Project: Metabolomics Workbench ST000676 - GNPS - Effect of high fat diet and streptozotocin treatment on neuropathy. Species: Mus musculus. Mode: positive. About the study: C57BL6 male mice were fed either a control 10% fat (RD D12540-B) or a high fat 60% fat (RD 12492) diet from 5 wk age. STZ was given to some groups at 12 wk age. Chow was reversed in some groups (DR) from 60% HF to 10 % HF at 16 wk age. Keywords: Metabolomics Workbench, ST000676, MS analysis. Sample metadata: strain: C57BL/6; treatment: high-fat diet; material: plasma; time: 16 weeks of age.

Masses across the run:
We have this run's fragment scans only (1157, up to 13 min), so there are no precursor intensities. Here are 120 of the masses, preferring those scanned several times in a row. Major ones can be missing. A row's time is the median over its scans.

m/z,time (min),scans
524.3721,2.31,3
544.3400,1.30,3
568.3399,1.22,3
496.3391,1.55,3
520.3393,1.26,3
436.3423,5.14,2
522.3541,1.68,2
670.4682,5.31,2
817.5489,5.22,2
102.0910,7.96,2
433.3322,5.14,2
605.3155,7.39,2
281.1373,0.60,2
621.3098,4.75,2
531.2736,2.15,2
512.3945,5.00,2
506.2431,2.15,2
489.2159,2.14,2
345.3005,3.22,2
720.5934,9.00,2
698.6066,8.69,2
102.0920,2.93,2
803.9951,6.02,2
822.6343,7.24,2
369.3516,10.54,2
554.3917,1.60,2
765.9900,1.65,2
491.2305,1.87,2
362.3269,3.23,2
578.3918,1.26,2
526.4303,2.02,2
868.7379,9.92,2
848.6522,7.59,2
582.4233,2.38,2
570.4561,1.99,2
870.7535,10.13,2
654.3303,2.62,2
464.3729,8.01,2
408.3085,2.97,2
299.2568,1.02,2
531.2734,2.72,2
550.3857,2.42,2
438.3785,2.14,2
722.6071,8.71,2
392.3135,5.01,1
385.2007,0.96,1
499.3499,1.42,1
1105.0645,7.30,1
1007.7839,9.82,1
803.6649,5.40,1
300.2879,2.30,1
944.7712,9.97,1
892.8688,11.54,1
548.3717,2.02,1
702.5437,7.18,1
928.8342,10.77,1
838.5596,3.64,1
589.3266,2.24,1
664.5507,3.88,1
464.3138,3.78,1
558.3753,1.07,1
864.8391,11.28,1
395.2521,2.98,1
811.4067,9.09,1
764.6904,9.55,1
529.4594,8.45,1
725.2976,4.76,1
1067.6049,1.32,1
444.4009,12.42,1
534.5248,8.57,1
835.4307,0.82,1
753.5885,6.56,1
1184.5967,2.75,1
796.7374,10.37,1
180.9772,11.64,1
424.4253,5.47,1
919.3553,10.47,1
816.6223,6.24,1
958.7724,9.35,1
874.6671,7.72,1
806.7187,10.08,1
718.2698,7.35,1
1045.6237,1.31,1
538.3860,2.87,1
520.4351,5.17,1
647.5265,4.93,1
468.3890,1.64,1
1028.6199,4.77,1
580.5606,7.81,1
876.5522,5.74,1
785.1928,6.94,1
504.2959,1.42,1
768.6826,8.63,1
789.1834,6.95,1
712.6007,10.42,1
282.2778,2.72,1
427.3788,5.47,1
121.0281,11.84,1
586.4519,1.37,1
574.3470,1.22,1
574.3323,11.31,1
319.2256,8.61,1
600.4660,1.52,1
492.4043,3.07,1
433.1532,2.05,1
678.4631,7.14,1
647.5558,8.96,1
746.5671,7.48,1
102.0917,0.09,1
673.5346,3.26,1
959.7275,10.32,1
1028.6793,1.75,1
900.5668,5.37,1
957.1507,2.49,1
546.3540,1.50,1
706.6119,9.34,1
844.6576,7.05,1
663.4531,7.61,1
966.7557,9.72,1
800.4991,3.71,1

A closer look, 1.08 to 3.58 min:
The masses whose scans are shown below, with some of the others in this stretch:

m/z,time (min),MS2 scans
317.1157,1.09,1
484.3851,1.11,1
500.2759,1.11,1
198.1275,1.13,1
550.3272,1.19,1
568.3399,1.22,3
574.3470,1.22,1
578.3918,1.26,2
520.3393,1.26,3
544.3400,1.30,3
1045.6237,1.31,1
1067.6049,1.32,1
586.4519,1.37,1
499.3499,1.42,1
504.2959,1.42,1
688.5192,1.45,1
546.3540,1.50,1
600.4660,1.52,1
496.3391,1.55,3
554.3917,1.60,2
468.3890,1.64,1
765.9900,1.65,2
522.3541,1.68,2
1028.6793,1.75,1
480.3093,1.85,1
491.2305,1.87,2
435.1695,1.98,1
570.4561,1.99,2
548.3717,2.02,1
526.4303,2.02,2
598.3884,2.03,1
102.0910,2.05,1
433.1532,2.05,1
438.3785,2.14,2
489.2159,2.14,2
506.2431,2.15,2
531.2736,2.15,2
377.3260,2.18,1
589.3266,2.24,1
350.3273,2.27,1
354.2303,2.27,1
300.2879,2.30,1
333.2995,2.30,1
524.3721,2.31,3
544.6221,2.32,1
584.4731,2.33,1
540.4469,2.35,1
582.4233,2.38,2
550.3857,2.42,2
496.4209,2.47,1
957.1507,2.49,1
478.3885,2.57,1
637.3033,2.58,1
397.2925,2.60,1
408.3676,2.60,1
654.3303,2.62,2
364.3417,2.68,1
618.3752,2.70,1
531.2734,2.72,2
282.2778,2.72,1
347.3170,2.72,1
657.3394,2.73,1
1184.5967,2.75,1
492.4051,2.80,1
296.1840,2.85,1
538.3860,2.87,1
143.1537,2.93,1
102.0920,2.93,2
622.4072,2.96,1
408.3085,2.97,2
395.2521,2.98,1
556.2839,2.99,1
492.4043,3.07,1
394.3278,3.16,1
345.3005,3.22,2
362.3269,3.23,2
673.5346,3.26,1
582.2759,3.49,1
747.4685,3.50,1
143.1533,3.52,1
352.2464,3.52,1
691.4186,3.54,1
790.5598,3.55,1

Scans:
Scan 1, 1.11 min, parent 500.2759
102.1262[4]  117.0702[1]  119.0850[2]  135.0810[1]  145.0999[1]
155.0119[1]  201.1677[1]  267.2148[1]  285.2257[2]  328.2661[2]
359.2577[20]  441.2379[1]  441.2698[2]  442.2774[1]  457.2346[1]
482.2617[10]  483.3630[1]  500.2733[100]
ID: Ion formula C25H43NO7P+; adduct and structure open. Likely class: Glycerophospholipids.
Peak assignments: 119.0850 C9H11+; 135.0810 C9H11O+; 359.2577 C23H35O3+; 441.2379 C23H38O6P+; 457.2346 C23H38O7P+; 500.2733 C25H43NO7P+ precursor

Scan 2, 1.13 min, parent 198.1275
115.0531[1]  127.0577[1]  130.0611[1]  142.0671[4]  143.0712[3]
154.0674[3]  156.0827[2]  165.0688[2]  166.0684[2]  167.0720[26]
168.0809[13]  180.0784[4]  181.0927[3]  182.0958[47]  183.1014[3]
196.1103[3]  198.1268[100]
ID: Best ion formula, uncertain: C14H16N+. The call may need more than this one scan.
Peak assignments: 168.0809 C12H10N+; 182.0958 C13H12N+; 198.1268 C14H16N+ precursor

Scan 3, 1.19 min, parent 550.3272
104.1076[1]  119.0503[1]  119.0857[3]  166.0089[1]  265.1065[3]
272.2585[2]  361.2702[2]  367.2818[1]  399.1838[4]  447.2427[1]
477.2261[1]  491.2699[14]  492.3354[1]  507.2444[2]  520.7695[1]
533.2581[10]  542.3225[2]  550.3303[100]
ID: Best ion formula, uncertain: C30H49NO6P+. Another ion of the same compound would help confirm this.

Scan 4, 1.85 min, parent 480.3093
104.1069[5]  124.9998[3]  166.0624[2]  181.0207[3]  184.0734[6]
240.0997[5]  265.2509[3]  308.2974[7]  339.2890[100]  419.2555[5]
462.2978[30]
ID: Ion formula C23H47NO7P+; adduct and structure open. Likely class: Glycerophospholipids.
Peak assignments: 104.1069 C5H14NO+; 184.0734 C5H15NO4P+; 240.0997 C8H19NO5P+; 339.2890 C21H39O3+; 419.2555 C21H40O6P+; 462.2978 C23H45NO6P+

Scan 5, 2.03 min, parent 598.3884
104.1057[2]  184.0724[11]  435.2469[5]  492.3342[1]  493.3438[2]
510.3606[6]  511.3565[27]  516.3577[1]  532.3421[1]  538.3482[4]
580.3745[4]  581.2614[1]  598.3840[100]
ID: Lipid: LPC 24:5 (C32H56NO7P, [M+H]+).
Peak assignments: 184.0724 C5H15NO4P+; 493.3438 C29H50O4P+; 510.3606 C32H48NO4+; 511.3565 C29H52O5P+; 580.3745 C32H55NO6P+; 598.3840 C32H57NO7P+ precursor

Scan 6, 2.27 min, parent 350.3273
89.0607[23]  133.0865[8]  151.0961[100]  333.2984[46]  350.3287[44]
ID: [M+NH4]+ of C19H40O4; a weak lead is 2-[2-(2-tridecoxyethoxy)ethoxy]ethanol, CCCCCCCCCCCCCOCCOCCOCCO or something close to it. Likely class: Organooxygen compounds.
Peak assignments: 151.0961 C6H15O4+; 333.2984 C19H41O4+; 350.3287 C19H44NO4+ precursor

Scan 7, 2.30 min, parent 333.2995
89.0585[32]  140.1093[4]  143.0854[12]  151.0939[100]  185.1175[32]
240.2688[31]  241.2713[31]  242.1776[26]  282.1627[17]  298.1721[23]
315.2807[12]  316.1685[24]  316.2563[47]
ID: Elutes with scan 6, and together they fit one molecule, C19H40O4, as [M+NH4]+ there and [M+H]+ here. The ion is then C19H41O4+.

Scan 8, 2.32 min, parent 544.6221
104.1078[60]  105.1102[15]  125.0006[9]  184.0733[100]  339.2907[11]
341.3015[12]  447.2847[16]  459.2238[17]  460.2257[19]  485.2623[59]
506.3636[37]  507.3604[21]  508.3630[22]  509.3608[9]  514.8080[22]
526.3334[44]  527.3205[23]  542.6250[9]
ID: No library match. Formula: undetermined. Small ions: 104.1078 C5H14NO+.

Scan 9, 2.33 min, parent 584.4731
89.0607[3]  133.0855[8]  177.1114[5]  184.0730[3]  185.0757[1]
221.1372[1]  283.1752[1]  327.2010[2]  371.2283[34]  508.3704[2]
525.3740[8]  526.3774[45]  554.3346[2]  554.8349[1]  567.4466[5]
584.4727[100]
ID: Ion formula C30H66NO9+; adduct and structure open.

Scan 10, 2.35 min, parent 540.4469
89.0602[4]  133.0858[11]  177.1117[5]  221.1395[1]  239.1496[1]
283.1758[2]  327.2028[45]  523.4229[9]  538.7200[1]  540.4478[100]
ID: Likely formula C28H58O8 ([M+NH4]+, ion C28H62NO8+).
Candidates for C28H58O8 [M+NH4]+, with the chance of each: CCCCCCCCCCCCCCOCCOCCOCCOCCOCCOCCOCCO 0.26; CCCCCCCCCCCCC(C)OCCOCCOCCOCCOCCOCCOCCO (in silico) 0.06; other 0.68
Peak assignments: 327.2028 C14H31O8+; 523.4229 C28H59O8+; 540.4478 C28H62NO8+ precursor

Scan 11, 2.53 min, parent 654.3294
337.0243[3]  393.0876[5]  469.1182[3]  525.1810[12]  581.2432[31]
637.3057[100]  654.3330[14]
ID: Tentatively CC(C)(C)c1ccc(OP2(=O)OCC3(CO2)COP(=O)(Oc2ccc(C(C)(C)C)cc2C(C)(C)C)OC3)c(C(C)(C)C)c1 (C33H50O8P2, [M+NH4]+).
Candidates for C33H50O8P2 [M+NH4]+, with the chance of each: CC(C)(C)c1ccc(OP2(=O)OCC3(CO2)COP(=O)(Oc2ccc(C(C)(C)C)cc2C(C)(C)C)OC3)c(C(C)(C)C)c1 0.63; other 0.37
Peak assignments: 393.0876 C15H23O8P2+; 525.1810 C25H35O8P2+; 581.2432 C29H43O8P2+; 637.3057 C33H51O8P2+; 654.3330 C33H54NO8P2+ precursor

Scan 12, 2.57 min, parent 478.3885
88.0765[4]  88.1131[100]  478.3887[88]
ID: Best ion formula, uncertain: C29H52NO4+. Likely class: Steroids and steroid derivatives.
Peak assignments: 88.1131 C5H14N+; 478.3887 C29H52NO4+ precursor

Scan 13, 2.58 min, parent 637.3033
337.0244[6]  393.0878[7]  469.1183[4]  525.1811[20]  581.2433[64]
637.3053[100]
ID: Comes out with scan 11, and the two masses fit one molecule, C33H50O8P2, as [M+NH4]+ there and [M+H]+ here. The ion is then C33H51O8P2+.
Peak assignments: 393.0878 C15H23O8P2+; 469.1183 C21H27O8P2+; 525.1811 C25H35O8P2+; 581.2433 C29H43O8P2+; 637.3053 C33H51O8P2+ precursor

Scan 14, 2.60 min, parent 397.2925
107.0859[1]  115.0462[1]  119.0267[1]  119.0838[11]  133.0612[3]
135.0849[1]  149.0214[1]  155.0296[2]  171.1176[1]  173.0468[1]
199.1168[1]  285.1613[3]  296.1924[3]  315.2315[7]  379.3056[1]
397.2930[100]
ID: Likely formula C21H42O5 ([M+Na]+, ion C21H42NaO5+). Another ion of the same compound would help confirm this.
Peak assignments: 107.0859 C8H11+; 171.1176 C13H15+; 397.2930 C21H42NaO5+ precursor

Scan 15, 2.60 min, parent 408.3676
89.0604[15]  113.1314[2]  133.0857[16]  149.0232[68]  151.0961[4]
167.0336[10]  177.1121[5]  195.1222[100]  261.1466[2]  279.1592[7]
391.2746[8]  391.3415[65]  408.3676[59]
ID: [M+NH4]+ of C22H46O5; a weak lead is 2-[2-[2-(2-tetradecoxyethoxy)ethoxy]ethoxy]ethanol, CCCCCCCCCCCCCCOCCOCCOCCOCCO or something close to it. Likely class: Organooxygen compounds.
Peak assignments: 151.0961 C6H15O4+; 195.1222 C8H19O5+; 391.3415 C22H47O5+; 408.3676 C22H50NO5+ precursor

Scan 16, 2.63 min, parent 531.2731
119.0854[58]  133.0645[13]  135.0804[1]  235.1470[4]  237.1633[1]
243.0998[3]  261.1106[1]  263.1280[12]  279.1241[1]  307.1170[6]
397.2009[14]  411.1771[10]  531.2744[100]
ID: Best ion formula, uncertain: C33H39O6+. Another ion of the same compound would help confirm this.
Peak assignments: 119.0854 C9H11+; 133.0645 C9H9O+; 235.1470 C18H19+; 243.0998 C15H15O3+; 263.1280 C15H19O4+; 307.1170 C16H19O6+; 397.2009 C24H29O5+; 411.1771 C24H27O6+; 531.2744 C33H39O6+ precursor

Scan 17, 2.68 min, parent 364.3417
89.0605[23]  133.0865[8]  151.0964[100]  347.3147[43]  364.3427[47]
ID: Likely 2-[2-(2-tetradecoxyethoxy)ethoxy]ethanol, CCCCCCCCCCCCCCOCCOCCOCCO or a close isomer (C20H42O4, [M+NH4]+). Likely class: Organooxygen compounds.
Peak assignments: 151.0964 C6H15O4+; 347.3147 C20H43O4+; 364.3427 C20H46NO4+ precursor

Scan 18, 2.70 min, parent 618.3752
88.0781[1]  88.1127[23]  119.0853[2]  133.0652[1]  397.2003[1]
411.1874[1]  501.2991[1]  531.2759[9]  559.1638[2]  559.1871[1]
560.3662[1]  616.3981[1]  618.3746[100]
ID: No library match. Formula: undetermined. Small ions: 119.0853 C9H11+, 88.1127 C5H14N+.

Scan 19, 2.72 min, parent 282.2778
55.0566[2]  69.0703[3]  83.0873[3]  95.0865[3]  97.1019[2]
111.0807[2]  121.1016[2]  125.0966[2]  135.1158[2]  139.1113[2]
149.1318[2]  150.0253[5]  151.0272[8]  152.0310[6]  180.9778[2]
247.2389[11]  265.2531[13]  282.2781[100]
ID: Best ion formula, uncertain: C18H36NO+.

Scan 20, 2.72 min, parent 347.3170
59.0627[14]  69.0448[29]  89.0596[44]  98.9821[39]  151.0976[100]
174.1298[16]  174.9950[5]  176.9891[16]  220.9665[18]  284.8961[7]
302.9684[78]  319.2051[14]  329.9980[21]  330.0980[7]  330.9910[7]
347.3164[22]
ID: Comes out with scan 17, and the two masses fit one molecule, C20H42O4, as [M+NH4]+ there and [M+H]+ here. The ion is then C20H43O4+.

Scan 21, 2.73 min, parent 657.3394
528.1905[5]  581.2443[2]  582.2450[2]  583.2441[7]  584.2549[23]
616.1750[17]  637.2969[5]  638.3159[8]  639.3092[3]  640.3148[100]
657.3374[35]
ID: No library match. Ranked ion formulas (unconfirmed): C32H53N2O10S+ 0.23; C39H44F3N4O2+ 0.12. Neutral losses: NH3 to 640.3148.

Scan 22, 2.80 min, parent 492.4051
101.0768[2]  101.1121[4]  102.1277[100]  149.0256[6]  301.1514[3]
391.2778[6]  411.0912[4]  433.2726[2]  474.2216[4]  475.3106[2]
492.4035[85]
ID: Best ion formula, uncertain: C30H54NO4+. This scan alone may not settle the call.
Peak assignments: 102.1277 C6H16N+; 492.4035 C30H54NO4+ precursor

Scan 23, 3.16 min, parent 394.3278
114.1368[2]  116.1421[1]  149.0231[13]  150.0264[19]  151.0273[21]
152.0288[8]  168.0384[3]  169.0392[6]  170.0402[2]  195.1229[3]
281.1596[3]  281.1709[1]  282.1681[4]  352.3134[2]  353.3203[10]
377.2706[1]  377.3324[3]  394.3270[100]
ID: Best ion formula, uncertain: C22H45NNaO3+. Another ion of the same compound would help confirm this.

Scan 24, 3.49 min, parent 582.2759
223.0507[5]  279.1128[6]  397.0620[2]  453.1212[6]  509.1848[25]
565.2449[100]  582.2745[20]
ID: Best ion formula, uncertain: C29H46NO7P2+.
Peak assignments: 453.1212 C21H27O7P2+; 509.1848 C25H35O7P2+; 565.2449 C29H43O7P2+; 582.2745 C29H46NO7P2+ precursor

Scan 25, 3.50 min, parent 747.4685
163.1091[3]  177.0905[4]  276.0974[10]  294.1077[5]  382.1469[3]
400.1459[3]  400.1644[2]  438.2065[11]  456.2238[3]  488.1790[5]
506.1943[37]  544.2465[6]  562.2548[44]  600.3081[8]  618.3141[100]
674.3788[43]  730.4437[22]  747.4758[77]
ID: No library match. Ranked ion formulas (unconfirmed): C43H63N4O7+ 0.19. Neutral losses: NH3 to 730.4437.

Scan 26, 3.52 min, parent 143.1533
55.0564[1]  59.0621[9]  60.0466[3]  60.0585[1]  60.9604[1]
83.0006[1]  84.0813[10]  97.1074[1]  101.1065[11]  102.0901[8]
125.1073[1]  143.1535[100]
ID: Likely formula C8H18N2 ([M+H]+, ion C8H19N2+).

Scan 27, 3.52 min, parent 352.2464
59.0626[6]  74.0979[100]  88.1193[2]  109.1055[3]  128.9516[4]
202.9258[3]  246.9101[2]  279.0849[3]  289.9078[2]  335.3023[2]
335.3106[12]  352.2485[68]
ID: Best ion formula, uncertain: C20H34NO4+. This scan alone may not settle the call.

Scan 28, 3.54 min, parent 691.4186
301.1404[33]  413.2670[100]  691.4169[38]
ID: Best ion formula, uncertain: C40H60NaO8+. This scan alone may not settle the call.
Peak assignments: 301.1404 C16H22NaO4+; 691.4169 C40H60NaO8+ precursor

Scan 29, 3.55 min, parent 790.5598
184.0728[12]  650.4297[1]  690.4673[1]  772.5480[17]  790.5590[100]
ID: Best ion formula, uncertain: C42H81NO10P+. Likely class: Glycerophospholipids.
Peak assignments: 184.0728 C5H15NO4P+; 690.4673 C36H69NO9P+; 772.5480 C42H79NO9P+; 790.5590 C42H81NO10P+ precursor

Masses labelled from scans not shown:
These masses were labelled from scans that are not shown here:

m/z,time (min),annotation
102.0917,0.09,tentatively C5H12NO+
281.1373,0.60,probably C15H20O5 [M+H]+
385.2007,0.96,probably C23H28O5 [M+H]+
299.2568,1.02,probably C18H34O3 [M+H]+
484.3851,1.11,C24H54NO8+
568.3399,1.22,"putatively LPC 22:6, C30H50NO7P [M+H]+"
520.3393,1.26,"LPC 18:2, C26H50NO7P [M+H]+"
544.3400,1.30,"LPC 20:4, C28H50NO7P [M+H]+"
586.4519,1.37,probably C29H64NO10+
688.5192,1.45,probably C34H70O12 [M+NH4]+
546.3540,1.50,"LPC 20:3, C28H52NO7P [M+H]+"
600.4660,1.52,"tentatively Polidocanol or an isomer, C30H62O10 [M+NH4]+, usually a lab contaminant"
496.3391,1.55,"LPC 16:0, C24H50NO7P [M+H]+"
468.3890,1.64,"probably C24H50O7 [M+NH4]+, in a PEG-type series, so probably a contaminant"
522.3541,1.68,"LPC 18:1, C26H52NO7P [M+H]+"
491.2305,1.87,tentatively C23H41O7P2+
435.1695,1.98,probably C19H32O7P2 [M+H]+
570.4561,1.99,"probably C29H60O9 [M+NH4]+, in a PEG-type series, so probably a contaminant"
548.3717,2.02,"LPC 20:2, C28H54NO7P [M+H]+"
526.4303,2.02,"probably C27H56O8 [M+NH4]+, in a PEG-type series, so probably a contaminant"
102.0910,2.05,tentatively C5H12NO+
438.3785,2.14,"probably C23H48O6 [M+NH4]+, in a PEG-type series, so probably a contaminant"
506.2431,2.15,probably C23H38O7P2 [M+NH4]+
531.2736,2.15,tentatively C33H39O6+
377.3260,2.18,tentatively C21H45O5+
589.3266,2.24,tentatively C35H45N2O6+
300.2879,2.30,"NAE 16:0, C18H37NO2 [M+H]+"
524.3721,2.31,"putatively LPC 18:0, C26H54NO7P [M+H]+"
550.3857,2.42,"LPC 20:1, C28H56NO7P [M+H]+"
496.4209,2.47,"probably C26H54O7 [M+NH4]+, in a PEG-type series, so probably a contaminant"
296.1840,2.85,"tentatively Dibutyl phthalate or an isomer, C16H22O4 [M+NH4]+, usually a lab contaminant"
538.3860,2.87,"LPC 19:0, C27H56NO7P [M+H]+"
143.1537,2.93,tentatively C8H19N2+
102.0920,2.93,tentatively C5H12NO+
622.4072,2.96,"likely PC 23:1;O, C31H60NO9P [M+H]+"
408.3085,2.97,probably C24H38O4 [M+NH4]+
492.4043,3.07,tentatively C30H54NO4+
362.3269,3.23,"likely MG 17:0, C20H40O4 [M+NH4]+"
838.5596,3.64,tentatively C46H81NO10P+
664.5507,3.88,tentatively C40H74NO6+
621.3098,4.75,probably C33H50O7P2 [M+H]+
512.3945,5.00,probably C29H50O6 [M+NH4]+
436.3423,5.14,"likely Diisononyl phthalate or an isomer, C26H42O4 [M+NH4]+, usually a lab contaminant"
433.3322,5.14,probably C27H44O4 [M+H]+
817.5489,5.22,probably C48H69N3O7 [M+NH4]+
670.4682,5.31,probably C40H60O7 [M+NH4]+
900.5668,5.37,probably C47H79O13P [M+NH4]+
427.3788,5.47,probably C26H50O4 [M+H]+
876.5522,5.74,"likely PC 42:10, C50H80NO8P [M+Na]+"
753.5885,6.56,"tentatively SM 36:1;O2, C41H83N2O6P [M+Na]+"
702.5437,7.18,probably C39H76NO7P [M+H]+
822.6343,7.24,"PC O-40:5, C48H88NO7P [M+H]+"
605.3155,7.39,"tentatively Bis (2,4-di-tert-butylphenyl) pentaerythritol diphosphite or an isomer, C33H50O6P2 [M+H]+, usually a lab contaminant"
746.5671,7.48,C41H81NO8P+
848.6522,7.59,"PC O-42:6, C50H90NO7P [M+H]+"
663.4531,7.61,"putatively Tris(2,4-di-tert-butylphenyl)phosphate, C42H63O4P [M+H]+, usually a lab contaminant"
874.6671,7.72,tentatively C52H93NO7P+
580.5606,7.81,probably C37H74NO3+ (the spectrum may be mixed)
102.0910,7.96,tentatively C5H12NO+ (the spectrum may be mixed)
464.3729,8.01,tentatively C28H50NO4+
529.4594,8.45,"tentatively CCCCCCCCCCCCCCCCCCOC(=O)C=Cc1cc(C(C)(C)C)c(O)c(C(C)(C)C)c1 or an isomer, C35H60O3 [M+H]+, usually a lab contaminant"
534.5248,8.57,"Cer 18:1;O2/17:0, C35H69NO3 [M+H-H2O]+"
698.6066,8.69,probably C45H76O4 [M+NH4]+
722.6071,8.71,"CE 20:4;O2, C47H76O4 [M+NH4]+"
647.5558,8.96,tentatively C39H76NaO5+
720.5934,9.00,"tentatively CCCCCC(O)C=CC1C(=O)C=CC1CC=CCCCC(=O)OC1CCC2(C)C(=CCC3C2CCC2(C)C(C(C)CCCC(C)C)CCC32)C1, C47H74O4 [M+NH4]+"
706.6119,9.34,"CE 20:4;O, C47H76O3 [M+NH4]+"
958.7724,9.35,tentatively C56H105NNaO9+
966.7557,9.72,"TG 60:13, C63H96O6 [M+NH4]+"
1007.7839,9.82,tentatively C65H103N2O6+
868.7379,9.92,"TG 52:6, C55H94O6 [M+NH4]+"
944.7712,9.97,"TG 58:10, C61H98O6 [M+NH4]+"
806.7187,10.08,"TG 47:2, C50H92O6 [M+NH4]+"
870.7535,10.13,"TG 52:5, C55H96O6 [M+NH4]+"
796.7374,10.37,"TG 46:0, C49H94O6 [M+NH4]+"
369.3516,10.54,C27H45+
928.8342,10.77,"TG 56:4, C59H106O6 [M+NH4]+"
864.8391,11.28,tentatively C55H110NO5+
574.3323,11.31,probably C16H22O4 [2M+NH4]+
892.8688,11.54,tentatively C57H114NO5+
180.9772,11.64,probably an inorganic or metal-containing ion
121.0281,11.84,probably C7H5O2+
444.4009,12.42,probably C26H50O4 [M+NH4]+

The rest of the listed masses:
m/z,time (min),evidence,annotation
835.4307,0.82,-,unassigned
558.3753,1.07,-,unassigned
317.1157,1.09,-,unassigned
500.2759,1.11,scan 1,C25H43NO7P+
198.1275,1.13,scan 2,tentatively C14H16N+
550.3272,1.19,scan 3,tentatively C30H49NO6P+
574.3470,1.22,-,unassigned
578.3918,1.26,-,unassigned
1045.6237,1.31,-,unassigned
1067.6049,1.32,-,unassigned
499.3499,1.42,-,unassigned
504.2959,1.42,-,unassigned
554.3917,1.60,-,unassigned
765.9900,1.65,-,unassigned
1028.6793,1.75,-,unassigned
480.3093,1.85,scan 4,C23H47NO7P+
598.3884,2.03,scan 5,"LPC 24:5, C32H56NO7P [M+H]+"
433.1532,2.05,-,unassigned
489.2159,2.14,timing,probably [M+H]+ of the molecule that gives 506.2431 (C23H38O7P2)
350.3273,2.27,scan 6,"tentatively 2-[2-(2-tridecoxyethoxy)ethoxy]ethanol or an isomer, C19H40O4 [M+NH4]+, usually a lab contaminant"
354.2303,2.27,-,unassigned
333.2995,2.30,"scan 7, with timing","probably [M+H]+ of the molecule that gives 350.3273 (tentatively 2-[2-(2-tridecoxyethoxy)ethoxy]ethanol or an isomer), usually a lab contaminant"
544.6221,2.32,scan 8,unassigned
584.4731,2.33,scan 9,"probably C30H66NO9+, in a PEG-type series, so probably a contaminant"
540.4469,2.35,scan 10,"probably C28H58O8 [M+NH4]+, in a PEG-type series, so probably a contaminant"
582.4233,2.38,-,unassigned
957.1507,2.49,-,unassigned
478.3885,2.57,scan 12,tentatively C29H52NO4+
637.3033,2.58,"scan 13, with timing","probably [M+H]+ of the molecule that gives 654.3303 (C33H50O8P2), usually a lab contaminant"
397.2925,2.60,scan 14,probably C21H42O5 [M+Na]+
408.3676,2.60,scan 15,"tentatively 2-[2-[2-(2-tetradecoxyethoxy)ethoxy]ethoxy]ethanol or an isomer, C22H46O5 [M+NH4]+, usually a lab contaminant"
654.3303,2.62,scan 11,"tentatively CC(C)(C)c1ccc(OP2(=O)OCC3(CO2)COP(=O)(Oc2ccc(C(C)(C)C)cc2C(C)(C)C)OC3)c(C(C)(C)C)c1, C33H50O8P2 [M+NH4]+, usually a lab contaminant"
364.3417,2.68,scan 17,"likely 2-[2-(2-tetradecoxyethoxy)ethoxy]ethanol or an isomer, C20H42O4 [M+NH4]+, usually a lab contaminant"
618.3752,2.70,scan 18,unassigned
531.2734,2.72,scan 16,tentatively C33H39O6+
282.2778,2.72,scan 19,tentatively C18H36NO+
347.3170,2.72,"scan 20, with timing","probably [M+H]+ of the molecule that gives 364.3417 (likely 2-[2-(2-tetradecoxyethoxy)ethoxy]ethanol or an isomer), usually a lab contaminant"
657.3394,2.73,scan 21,unassigned
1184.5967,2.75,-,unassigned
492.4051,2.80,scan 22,tentatively C30H54NO4+
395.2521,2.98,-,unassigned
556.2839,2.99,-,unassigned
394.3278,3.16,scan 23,tentatively C22H45NNaO3+
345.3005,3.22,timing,probably [M+H]+ of the molecule that gives 362.3269 (likely MG 17:0)
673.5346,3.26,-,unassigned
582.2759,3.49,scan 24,tentatively C29H46NO7P2+
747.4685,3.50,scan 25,unassigned
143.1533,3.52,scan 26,probably C8H18N2 [M+H]+
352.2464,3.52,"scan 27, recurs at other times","tentatively C20H34NO4+ (perhaps background, or a peak's tail)"
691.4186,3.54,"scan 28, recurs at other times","tentatively C40H60NaO8+ (perhaps background, or a peak's tail)"
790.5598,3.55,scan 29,tentatively C42H81NO10P+
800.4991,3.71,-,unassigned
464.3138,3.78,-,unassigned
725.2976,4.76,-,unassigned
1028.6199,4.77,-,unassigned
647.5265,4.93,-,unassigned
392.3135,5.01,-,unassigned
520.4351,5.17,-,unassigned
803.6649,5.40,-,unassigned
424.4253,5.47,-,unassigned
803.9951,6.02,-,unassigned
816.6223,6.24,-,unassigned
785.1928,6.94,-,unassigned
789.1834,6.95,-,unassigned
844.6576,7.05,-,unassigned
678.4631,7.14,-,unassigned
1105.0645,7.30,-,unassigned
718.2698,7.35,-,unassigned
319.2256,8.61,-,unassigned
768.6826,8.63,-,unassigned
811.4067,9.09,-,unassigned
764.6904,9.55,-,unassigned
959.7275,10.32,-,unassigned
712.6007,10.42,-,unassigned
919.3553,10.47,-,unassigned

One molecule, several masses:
- At 2.15 min, 2 masses probably come from one molecule, C23H38O7P2: 506.2431 [M+NH4]+ and 489.2159 [M+H]+.
- At 2.27 min, 2 masses probably come from one molecule, tentatively 2-[2-(2-tridecoxyethoxy)ethoxy]ethanol or an isomer (C19H40O4), usually a lab contaminant: 350.3273 [M+NH4]+ and 333.2995 [M+H]+.
- At 2.62 min, 2 masses probably come from one molecule, tentatively CC(C)(C)c1ccc(OP2(=O)OCC3(CO2)COP(=O)(Oc2ccc(C(C)(C)C)cc2C(C)(C)C)OC3)c(C(C)(C)C)c1 (C33H50O8P2), usually a lab contaminant: 654.3303 [M+NH4]+ and 637.3033 [M+H]+.
- At 2.68 min, 2 masses probably come from one molecule, likely 2-[2-(2-tetradecoxyethoxy)ethoxy]ethanol or an isomer (C20H42O4), usually a lab contaminant: 364.3417 [M+NH4]+ and 347.3170 [M+H]+.
- At 3.23 min, 2 masses probably come from one molecule, likely MG 17:0 (C20H40O4): 362.3269 [M+NH4]+ and 345.3005 [M+H]+.